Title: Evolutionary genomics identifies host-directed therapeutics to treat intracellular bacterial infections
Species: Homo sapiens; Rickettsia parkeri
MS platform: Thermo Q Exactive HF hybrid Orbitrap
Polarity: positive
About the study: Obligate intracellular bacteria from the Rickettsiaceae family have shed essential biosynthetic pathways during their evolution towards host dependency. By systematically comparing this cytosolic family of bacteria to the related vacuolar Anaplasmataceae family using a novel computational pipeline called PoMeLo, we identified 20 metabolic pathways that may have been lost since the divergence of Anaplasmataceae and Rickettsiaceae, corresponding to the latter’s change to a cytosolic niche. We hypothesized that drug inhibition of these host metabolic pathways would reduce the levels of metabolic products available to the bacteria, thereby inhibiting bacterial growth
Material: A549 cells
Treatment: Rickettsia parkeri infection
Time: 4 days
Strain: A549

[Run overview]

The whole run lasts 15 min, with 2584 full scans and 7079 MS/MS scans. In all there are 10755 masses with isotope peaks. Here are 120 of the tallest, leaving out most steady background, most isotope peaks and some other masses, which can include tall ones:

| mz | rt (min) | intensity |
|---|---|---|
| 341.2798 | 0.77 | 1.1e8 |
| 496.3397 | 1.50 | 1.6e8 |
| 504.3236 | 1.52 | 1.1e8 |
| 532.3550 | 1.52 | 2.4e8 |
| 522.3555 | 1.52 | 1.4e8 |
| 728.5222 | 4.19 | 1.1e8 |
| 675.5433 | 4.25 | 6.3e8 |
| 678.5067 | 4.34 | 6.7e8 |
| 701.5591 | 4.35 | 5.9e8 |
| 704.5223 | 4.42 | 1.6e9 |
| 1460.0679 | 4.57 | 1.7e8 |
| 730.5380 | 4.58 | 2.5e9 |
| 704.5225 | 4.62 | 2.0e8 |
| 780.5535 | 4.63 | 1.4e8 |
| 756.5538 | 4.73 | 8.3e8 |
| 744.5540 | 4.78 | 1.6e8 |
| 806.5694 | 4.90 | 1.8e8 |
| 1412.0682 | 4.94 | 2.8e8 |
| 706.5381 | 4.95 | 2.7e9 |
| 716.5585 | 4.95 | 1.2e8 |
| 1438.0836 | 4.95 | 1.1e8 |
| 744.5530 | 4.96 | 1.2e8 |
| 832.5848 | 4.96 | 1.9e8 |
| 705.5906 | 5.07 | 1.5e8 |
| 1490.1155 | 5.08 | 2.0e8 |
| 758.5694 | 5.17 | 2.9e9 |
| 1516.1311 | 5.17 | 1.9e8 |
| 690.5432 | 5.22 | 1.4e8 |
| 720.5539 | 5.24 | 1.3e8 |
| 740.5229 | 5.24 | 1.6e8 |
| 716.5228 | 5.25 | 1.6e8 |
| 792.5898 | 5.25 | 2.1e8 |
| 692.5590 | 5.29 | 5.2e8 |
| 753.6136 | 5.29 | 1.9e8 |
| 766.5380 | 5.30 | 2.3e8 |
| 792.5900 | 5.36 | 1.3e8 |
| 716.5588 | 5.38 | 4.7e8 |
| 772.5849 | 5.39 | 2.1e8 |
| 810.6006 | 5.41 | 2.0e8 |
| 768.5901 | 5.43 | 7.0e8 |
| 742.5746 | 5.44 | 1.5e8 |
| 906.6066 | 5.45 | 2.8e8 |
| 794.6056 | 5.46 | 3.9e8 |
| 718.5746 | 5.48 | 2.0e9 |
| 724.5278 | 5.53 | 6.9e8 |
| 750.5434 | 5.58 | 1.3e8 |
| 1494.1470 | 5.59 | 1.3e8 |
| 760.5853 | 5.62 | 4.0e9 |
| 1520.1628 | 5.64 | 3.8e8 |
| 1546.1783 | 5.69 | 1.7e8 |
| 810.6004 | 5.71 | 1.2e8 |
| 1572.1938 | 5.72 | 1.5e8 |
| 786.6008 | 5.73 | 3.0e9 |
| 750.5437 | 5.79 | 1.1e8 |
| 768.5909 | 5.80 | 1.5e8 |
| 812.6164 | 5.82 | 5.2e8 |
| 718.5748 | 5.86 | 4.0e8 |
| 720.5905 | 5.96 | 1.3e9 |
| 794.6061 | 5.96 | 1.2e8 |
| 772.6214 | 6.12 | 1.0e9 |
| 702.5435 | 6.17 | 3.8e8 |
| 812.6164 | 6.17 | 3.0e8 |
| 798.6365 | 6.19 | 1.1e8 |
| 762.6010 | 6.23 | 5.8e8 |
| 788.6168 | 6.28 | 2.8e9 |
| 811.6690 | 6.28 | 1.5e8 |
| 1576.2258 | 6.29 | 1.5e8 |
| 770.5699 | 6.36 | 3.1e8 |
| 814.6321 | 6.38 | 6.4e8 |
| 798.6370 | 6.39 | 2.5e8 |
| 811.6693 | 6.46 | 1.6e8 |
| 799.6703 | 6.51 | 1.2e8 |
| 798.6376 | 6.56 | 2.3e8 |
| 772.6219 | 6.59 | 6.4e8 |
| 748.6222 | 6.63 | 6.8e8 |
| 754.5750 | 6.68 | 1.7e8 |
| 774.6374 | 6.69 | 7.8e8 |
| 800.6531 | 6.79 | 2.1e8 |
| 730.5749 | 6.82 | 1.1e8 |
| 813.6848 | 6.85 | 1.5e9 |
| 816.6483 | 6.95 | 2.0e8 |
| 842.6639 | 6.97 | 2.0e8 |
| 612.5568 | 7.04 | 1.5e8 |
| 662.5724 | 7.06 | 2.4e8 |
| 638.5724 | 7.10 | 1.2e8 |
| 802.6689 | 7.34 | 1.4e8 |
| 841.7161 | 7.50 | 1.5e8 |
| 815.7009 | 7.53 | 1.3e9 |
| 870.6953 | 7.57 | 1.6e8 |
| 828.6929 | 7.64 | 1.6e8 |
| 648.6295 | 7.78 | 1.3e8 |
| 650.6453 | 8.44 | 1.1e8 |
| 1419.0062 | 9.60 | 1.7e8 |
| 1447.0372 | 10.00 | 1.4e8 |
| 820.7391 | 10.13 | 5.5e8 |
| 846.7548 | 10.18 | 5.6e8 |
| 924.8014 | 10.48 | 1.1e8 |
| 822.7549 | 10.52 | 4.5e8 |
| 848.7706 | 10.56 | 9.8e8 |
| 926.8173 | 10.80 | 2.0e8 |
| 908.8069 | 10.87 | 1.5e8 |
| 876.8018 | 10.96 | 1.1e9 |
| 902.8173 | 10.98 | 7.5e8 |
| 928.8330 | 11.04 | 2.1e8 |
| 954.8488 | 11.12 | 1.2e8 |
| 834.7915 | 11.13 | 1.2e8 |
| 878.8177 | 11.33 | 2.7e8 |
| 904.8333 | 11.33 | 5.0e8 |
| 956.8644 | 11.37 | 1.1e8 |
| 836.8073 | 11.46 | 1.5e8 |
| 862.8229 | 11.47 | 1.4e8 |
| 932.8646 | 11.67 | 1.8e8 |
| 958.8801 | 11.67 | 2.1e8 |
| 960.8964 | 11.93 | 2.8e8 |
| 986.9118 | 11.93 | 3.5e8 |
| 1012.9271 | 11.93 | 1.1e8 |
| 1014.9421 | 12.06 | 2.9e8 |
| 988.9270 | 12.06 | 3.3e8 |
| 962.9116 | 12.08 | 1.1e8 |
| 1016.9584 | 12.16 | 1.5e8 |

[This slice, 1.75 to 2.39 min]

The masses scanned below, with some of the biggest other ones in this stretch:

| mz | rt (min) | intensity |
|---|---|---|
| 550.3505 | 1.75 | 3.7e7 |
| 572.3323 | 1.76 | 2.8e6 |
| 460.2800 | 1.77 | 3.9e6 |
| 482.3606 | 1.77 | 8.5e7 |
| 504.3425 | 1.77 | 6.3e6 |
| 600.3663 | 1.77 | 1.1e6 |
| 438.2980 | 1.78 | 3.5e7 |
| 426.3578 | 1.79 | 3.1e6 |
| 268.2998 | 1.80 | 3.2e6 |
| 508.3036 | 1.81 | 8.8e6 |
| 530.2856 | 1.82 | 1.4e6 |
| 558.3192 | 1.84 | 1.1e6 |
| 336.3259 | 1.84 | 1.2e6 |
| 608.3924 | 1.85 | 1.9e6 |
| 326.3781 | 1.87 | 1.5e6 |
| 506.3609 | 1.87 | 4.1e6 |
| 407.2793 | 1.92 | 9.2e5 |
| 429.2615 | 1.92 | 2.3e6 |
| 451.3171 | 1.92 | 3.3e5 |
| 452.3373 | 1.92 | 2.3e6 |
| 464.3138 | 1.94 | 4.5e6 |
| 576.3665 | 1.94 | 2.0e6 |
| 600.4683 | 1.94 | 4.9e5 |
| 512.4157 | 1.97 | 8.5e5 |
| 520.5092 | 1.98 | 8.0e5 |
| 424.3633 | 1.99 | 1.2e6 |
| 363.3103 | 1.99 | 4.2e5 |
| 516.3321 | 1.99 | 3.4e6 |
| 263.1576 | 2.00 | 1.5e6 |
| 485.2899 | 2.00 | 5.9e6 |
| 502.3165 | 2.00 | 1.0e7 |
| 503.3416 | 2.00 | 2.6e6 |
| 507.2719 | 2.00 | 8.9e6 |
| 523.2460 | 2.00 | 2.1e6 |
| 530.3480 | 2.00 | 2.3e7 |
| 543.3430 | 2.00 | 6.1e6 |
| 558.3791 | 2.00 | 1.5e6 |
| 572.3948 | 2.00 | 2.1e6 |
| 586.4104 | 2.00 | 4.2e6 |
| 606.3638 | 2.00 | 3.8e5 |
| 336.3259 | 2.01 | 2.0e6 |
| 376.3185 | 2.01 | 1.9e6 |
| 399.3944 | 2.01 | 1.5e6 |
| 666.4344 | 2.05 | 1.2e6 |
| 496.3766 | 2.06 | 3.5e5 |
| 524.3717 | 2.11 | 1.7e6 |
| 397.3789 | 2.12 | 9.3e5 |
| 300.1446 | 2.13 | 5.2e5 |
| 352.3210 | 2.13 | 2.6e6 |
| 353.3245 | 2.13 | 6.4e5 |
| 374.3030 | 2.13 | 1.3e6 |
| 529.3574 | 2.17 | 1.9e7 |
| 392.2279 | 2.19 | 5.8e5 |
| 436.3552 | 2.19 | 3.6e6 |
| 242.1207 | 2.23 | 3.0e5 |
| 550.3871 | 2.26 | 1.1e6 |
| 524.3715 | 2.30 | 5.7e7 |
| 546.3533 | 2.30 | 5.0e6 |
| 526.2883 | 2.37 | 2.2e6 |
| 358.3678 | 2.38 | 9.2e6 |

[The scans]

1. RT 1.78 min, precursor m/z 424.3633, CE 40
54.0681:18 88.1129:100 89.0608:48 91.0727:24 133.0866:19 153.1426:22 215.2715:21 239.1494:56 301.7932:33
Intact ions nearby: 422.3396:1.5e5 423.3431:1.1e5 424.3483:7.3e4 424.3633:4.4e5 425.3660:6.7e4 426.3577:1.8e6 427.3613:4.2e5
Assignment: Ion formula C22H50NO6+; adduct and structure open.

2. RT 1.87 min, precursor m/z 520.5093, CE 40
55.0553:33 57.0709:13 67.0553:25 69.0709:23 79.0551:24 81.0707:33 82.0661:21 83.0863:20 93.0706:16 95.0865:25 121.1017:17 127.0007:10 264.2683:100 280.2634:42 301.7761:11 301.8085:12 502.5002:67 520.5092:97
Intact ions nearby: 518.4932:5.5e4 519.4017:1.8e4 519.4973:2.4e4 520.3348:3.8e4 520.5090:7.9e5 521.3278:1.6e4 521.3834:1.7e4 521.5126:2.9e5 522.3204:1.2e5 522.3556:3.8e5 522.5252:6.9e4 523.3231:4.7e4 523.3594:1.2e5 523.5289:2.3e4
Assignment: Assigned ions: 502.5002 C34H64NO+, 81.0707 C6H9+, 55.0553 C4H7+. Ion formula C34H66NO2+; adduct and structure open. Confidence 0.99.

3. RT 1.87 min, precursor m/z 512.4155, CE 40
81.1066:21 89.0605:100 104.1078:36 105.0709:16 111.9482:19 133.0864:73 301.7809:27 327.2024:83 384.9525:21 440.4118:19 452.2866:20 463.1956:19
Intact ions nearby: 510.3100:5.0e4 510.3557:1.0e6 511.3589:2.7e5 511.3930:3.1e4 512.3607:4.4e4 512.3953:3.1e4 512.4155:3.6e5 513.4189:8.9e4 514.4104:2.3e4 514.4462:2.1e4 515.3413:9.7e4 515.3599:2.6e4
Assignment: Fragments: 327.2024 C14H31O8+, 133.0864 C6H13O3+, 89.0605 C4H9O2+. Best ion formula, uncertain: C26H58NO8+. Confidence 0.71.

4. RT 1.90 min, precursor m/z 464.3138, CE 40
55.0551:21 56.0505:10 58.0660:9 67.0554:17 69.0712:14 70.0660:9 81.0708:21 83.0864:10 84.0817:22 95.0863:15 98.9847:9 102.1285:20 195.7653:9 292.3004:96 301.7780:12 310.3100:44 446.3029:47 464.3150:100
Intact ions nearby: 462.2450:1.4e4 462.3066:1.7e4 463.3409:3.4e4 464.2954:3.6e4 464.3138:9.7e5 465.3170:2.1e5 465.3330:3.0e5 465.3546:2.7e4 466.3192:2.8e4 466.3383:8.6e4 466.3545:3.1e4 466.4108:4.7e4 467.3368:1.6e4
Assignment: Peaks explained: 84.0817 C5H10N+, 81.0708 C6H9+, 55.0551 C4H7+. Ion formula C23H47NO6P+; adduct and structure open.

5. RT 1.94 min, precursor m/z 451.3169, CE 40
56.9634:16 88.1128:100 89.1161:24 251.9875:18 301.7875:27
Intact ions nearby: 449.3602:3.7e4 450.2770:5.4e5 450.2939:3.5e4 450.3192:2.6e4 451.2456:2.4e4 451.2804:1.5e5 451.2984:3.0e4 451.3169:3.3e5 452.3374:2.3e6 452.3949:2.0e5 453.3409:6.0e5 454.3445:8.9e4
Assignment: Low-mass fragments fit 88.1128 C5H14N+. Candidate ion formulas, none certain: C25H43N2O5+, score 0.13.

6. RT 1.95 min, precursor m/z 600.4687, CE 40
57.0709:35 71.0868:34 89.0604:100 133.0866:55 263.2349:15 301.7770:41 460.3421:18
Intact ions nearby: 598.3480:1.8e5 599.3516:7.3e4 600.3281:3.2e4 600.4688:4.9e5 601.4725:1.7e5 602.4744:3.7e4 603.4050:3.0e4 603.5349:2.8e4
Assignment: Fragments: 133.0866 C6H13O3+, 89.0604 C4H9O2+, 71.0868 C5H11+, 57.0709 C4H9+. [M+NH4]+ of C30H62O10; probably Polidocanol, CCCCCCCCCCCCOCCOCCOCCOCCOCCOCCOCCOCCOCCO or a near isomer. Confidence 0.85. Likely class: Organooxygen compounds.

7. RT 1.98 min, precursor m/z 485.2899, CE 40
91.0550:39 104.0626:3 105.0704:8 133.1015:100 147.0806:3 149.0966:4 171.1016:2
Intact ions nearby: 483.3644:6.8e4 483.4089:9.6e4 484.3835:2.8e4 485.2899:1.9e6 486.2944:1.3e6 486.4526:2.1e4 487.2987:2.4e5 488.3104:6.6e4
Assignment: Peaks explained: 133.1015 C10H13+, 105.0704 C8H9+, 91.0550 C7H7+. [M+H]+ of C29H40O6, probably CCCc1ccc(C2OC(C(O)CO)C3OC(c4ccc(CCC)cc4)OC(CCC)C3O2)cc1. Confidence 0.87. Likely class: Benzene and substituted derivatives.
Chance of each structure for C29H40O6 [M+H]+:
- CCCc1ccc(C2OC(C(O)CO)C3OC(c4ccc(CCC)cc4)OC(CCC)C3O2)cc1 0.87
- none of these 0.13

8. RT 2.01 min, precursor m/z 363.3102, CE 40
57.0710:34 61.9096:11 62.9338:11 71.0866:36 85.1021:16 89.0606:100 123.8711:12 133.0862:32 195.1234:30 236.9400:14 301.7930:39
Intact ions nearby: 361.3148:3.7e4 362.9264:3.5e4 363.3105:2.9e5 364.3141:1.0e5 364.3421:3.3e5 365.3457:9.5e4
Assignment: Assigned product ions: 195.1234 C8H19O5+, 71.0866 C5H11+, 57.0710 C4H9+. [M+H]+ of C20H42O5; probably 3,6,9,12-Tetraoxatetracosan-1-ol, CCCCCCCCCCCCOCCOCCOCCOCCO or a near isomer. Confidence 0.87. Likely class: Organooxygen compounds.

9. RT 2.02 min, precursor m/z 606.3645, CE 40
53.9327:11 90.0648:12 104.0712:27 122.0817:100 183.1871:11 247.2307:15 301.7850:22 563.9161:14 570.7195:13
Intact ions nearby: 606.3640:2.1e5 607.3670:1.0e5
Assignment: Low-mass fragments fit 122.0817 C4H12NO3+, 104.0712 C4H10NO2+.

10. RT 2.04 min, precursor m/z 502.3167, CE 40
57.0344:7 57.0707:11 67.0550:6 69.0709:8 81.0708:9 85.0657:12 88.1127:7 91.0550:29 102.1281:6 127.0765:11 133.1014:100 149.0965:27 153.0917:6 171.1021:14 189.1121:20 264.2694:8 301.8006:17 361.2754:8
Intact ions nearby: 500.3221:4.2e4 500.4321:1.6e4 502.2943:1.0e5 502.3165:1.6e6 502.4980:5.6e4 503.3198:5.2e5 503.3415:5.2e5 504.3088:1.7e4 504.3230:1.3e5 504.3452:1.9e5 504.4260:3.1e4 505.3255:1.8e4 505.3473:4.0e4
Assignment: Appears at about the same time as scan 7, and the two masses fit one molecule, C29H40O6, as [M+H]+ there and [M+NH4]+ here. Assigned product ions: 133.1014 C10H13+, 91.0550 C7H7+. [M+NH4]+ of C29H40O6, probably CCCc1ccc(C2OC(C(O)CO)C3OC(c4ccc(CCC)cc4)OC(CCC)C3O2)cc1. Confidence 0.77. Likely class: Benzene and substituted derivatives.
Chance of each structure for C29H40O6 [M+NH4]+:
- CCCc1ccc(C2OC(C(O)CO)C3OC(c4ccc(CCC)cc4)OC(CCC)C3O2)cc1 0.77
- none of these 0.23

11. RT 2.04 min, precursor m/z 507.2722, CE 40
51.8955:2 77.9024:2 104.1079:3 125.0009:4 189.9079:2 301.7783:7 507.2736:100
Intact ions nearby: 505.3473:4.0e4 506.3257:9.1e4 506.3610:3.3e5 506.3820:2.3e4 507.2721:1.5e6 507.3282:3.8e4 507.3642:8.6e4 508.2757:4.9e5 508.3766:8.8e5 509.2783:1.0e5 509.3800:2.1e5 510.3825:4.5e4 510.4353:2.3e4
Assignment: Comes out with scan 7, and together they fit one molecule, C29H40O6, as [M+H]+ there and [M+Na]+ here. The ion is then C29H40NaO6+.

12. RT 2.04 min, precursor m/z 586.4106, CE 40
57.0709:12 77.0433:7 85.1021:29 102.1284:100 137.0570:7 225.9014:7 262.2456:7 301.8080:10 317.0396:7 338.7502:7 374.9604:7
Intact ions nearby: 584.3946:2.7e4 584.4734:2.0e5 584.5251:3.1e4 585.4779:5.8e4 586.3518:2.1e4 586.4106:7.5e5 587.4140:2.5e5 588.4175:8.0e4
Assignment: Candidate ion formulas, none certain: C35H56NO6+, score 0.66. If C35H56NO6+: fragment formulas: 102.1284 C6H16N+, 85.1021 C6H13+, 57.0709 C4H9+.

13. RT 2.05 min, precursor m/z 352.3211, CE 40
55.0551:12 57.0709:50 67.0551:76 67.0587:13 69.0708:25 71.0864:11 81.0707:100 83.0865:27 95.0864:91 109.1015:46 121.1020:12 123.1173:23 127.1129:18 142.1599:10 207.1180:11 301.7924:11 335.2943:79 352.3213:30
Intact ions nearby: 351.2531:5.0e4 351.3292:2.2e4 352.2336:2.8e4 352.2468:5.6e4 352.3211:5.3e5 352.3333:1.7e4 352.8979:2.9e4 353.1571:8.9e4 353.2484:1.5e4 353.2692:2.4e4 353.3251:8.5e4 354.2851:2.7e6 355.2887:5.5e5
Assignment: Assigned ions: 95.0864 C7H11+, 81.0707 C6H9+. Ion C22H42NO2+, likely [M+NH4]+ of C22H38O2; structure open. Confidence 0.89. Likely class: Fatty Acyls.

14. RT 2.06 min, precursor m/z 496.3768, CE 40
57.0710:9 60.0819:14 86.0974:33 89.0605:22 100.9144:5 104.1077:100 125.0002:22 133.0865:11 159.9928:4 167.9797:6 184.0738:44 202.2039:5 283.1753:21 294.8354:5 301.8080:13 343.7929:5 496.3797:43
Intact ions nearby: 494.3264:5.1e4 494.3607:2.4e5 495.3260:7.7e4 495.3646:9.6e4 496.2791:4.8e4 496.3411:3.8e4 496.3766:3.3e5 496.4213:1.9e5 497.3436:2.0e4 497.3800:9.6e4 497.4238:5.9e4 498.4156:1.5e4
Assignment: Fragments: 184.0738 C5H15NO4P+, 125.0002 C2H6O4P+, 104.1077 C5H14NO+, 86.0974 C5H12N+, 60.0819 C3H10N+, 57.0710 C4H9+. Likely the lipid LPC O-17:0 (C25H54NO6P, [M+H]+). Confidence 0.76.

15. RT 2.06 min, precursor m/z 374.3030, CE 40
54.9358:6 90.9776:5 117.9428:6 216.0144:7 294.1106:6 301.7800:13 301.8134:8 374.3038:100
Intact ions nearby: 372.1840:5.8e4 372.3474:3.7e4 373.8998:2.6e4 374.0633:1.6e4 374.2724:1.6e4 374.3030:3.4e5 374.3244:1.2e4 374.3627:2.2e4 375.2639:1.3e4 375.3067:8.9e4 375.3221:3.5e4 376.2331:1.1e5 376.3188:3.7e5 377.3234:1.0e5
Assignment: Ion formula C22H41NNaO2+; adduct and structure open. Another ion of the same compound would help confirm this.

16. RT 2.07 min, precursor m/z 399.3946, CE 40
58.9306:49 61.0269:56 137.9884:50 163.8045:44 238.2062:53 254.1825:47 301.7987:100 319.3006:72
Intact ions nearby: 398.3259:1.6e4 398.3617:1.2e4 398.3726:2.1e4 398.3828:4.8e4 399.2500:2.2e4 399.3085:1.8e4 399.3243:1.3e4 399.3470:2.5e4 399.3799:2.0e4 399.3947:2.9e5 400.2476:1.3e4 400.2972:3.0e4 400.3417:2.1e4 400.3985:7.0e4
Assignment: Best ion formula, uncertain: C24H51N2O2+. A better scan would help confirm this. Much of the strong signal is not assigned to this ion.

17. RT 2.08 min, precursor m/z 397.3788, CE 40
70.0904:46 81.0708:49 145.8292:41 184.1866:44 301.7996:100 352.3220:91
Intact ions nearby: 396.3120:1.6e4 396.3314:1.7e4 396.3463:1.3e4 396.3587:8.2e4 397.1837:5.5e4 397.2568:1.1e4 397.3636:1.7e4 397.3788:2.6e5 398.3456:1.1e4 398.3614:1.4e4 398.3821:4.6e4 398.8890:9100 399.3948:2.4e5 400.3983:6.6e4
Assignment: Precursor loses C2H7N to 352.3220. Best ion formula, uncertain: C24H49N2O2+. A better scan would help confirm this.

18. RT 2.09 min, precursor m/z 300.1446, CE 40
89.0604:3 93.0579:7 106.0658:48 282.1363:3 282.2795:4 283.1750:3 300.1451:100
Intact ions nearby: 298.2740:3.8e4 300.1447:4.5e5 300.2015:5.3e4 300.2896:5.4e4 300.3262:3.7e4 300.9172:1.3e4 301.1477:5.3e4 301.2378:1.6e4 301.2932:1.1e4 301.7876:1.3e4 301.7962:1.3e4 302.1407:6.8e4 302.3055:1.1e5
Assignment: Candidate ion formulas, none certain: C14H22NO6+, score 0.78. The first would be C14H21NO6 as [M+H]+. If C14H22NO6+: fragment formulas: 106.0658 C7H8N+, 89.0604 C4H9O2+.

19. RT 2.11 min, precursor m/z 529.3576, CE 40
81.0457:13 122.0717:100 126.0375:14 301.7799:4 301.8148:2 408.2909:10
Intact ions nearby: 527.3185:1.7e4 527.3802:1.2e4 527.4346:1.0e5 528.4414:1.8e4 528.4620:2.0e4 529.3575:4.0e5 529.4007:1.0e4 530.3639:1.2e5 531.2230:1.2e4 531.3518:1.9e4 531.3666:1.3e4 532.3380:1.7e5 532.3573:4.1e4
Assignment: Assigned product ions: 126.0375 C6H8NS+, 122.0717 C6H8N3+, 81.0457 C4H5N2+. Ion C30H49N4O2S+, likely [M]+ of C30H49N4O2S; structure open. Confidence 0.85. Likely class: Diazines.
Chance of each structure for C30H49N4O2S [M]+:
- CCCCCCCCC=CCCCCCCCC(=O)OCCc1sc[n+](Cc2cnc(C)nc2N)c1C (in silico) 0.14
- none of these 0.86

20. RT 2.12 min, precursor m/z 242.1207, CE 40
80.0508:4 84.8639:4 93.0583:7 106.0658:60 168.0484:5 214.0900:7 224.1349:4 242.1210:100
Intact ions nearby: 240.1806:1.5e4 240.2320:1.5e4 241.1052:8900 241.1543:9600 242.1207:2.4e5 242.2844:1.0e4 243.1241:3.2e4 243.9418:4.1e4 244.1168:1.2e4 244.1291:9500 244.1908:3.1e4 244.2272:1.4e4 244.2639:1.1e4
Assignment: Precursor loses C2H4 to 214.0900. Ion C12H20NO2S+, likely [M+H]+ of C12H19NO2S; structure open. Confidence 0.73. Likely class: Benzene and substituted derivatives. A better scan would help confirm this.

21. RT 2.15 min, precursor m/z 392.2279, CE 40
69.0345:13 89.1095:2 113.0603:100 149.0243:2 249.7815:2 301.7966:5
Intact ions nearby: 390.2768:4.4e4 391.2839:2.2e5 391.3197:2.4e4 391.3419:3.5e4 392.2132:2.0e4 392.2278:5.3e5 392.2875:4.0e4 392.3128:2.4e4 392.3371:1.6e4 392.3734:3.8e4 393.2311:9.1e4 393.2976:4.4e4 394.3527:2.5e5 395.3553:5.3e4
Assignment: Assigned product ions: 113.0603 C6H9O2+, 69.0345 C4H5O+. Tentatively C=C(C)C(=O)OCCOCCOCCOCCOCCOC(=O)C(=C)C or a related isomer (C18H30O8, [M+NH4]+). Confidence 0.52.
Chance of each structure for C18H30O8 [M+NH4]+:
- C=C(C)C(=O)OCCOCCOCCOCCOCCOC(=O)C(=C)C 0.37
- none of these 0.63

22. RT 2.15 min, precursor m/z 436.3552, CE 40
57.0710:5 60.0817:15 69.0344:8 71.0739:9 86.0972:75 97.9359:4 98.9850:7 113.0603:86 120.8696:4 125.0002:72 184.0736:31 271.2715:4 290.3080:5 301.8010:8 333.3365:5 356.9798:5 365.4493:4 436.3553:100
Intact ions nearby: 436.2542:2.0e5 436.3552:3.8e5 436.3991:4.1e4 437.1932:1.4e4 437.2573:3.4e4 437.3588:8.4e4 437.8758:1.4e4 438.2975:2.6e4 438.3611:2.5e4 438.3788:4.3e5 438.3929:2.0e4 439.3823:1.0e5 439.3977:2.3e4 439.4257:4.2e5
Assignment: Fragments: 184.0736 C5H15NO4P+, 125.0002 C2H6O4P+, 86.0972 C5H12N+. Ion formula C23H51NO4P+; adduct and structure open. Confidence 0.99. Likely class: Organonitrogen compounds.

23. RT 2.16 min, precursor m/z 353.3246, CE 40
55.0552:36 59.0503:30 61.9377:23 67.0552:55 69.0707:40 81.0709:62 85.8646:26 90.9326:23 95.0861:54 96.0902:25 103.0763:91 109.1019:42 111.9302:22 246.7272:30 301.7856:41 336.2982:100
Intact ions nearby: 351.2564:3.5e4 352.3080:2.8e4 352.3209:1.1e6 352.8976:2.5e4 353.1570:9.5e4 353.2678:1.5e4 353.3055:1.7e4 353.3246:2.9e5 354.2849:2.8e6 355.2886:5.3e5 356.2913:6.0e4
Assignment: Ion formula C22H42NO2+; adduct and structure open. What was isolated is the M+1 isotope of that ion. Confidence 0.98.

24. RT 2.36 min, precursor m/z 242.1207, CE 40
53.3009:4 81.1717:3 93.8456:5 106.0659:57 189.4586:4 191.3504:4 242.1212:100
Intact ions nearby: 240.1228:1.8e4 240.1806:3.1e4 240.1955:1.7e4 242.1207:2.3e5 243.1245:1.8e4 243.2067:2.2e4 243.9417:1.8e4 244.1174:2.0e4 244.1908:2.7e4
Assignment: Ion C12H20NO2S+, likely [M+H]+ of C12H19NO2S; structure open. Confidence 0.73. Likely class: Benzene and substituted derivatives. A better scan would help confirm this.

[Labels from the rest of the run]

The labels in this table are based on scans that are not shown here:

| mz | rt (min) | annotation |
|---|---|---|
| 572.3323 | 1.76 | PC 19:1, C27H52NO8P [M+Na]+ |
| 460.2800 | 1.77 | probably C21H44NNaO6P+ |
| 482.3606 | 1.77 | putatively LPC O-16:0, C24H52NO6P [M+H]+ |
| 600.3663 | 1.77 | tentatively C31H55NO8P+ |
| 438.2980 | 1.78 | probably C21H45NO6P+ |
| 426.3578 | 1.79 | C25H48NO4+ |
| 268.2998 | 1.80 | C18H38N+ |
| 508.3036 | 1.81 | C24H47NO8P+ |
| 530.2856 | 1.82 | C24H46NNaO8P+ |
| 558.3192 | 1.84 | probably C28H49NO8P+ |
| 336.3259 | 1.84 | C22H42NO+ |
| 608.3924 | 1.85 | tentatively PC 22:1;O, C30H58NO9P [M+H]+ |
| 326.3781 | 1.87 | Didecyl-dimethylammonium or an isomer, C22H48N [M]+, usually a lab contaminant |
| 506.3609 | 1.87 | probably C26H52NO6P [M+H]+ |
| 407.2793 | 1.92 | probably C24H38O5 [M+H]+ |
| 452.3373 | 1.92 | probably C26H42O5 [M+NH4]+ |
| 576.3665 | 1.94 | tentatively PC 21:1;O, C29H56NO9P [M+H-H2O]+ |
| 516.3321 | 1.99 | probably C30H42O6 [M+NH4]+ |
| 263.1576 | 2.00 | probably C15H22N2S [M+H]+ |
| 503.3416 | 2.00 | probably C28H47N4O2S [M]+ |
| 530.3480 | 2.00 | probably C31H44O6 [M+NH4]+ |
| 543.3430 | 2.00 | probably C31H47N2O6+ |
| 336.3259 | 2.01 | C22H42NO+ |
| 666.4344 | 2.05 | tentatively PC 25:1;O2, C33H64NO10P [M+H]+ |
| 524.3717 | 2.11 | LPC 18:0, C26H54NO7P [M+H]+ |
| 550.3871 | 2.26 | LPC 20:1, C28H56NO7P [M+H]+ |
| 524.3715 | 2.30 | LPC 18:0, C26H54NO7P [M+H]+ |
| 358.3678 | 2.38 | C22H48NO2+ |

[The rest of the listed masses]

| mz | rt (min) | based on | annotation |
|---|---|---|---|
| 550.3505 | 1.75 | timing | probably [M+H]+ of the molecule that gives 572.3323 (PC 19:1) |
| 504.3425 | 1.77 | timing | probably [M+Na]+ of the molecule that gives 482.3606 (putatively LPC O-16:0) |
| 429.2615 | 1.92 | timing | probably [M+Na]+ of the molecule that gives 407.2793 (C24H38O5) |
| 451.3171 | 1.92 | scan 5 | unknown |
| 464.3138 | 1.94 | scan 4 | probably C23H47NO6P+ |
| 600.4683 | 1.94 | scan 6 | likely Polidocanol or an isomer, C30H62O10 [M+NH4]+, usually a lab contaminant |
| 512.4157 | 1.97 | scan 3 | tentatively C26H58NO8+ |
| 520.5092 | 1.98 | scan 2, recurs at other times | C34H66NO2+ (perhaps background, or a peak's tail) |
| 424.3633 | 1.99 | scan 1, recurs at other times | probably C22H50NO6+ (perhaps background, or a peak's tail) |
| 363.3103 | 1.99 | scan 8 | likely 3,6,9,12-Tetraoxatetracosan-1-ol or an isomer, C20H42O5 [M+H]+, usually a lab contaminant |
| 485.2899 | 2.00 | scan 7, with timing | probably [M+H]+ of the molecule that gives 502.3165 (C29H40O6) |
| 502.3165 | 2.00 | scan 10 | likely CCCc1ccc(C2OC(C(O)CO)C3OC(c4ccc(CCC)cc4)OC(CCC)C3O2)cc1, C29H40O6 [M+NH4]+ |
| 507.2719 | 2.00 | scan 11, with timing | probably [M+Na]+ of the molecule that gives 502.3165 (C29H40O6) |
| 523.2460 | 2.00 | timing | probably [M+K]+ of the molecule that gives 502.3165 (C29H40O6) |
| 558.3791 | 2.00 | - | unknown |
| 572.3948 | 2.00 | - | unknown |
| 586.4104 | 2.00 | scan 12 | unknown |
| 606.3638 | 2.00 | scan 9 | unknown |
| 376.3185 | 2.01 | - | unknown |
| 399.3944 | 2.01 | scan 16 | tentatively C24H51N2O2+ (the spectrum may be mixed) |
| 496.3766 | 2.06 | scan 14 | likely LPC O-17:0, C25H54NO6P [M+H]+ |
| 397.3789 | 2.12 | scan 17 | tentatively C24H49N2O2+ |
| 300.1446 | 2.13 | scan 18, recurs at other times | unknown (perhaps background, or a peak's tail) |
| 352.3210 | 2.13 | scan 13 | probably C22H38O2 [M+NH4]+ |
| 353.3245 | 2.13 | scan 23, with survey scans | probably an isotope peak of 352.3210 |
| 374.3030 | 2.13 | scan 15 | probably C22H41NNaO2+ |
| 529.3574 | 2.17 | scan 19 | probably C30H49N4O2S [M]+ |
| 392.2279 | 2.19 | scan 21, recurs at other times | tentatively C=C(C)C(=O)OCCOCCOCCOCCOCCOC(=O)C(=C)C or an isomer, C18H30O8 [M+NH4]+, usually a lab contaminant (perhaps background, or a peak's tail) |
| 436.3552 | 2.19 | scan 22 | C23H51NO4P+ |
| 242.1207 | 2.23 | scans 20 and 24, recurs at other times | probably C12H19NO2S [M+H]+ (perhaps background, or a peak's tail) |
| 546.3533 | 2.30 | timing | probably [M+Na]+ of the molecule that gives 524.3715 (LPC 18:0) |
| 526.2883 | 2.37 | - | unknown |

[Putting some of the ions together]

- At 1.76 min, 2 masses probably come from one molecule, PC 19:1 (C27H52NO8P): 572.3323 [M+Na]+ and 550.3505 [M+H]+.
- At 1.77 min, 2 masses probably come from one molecule, putatively LPC O-16:0 (C24H52NO6P): 482.3606 [M+H]+ and 504.3425 [M+Na]+.
- At 1.92 min, 2 masses probably come from one molecule, C24H38O5: 407.2793 [M+H]+ and 429.2615 [M+Na]+.
- At 2.00 min, 4 masses probably come from one molecule, likely CCCc1ccc(C2OC(C(O)CO)C3OC(c4ccc(CCC)cc4)OC(CCC)C3O2)cc1 (C29H40O6): 502.3165 [M+NH4]+, 485.2899 [M+H]+, 507.2719 [M+Na]+ and 523.2460 [M+K]+.
- At 2.30 min, 2 masses probably come from one molecule, LPC 18:0 (C26H54NO7P): 524.3715 [M+H]+ and 546.3533 [M+Na]+.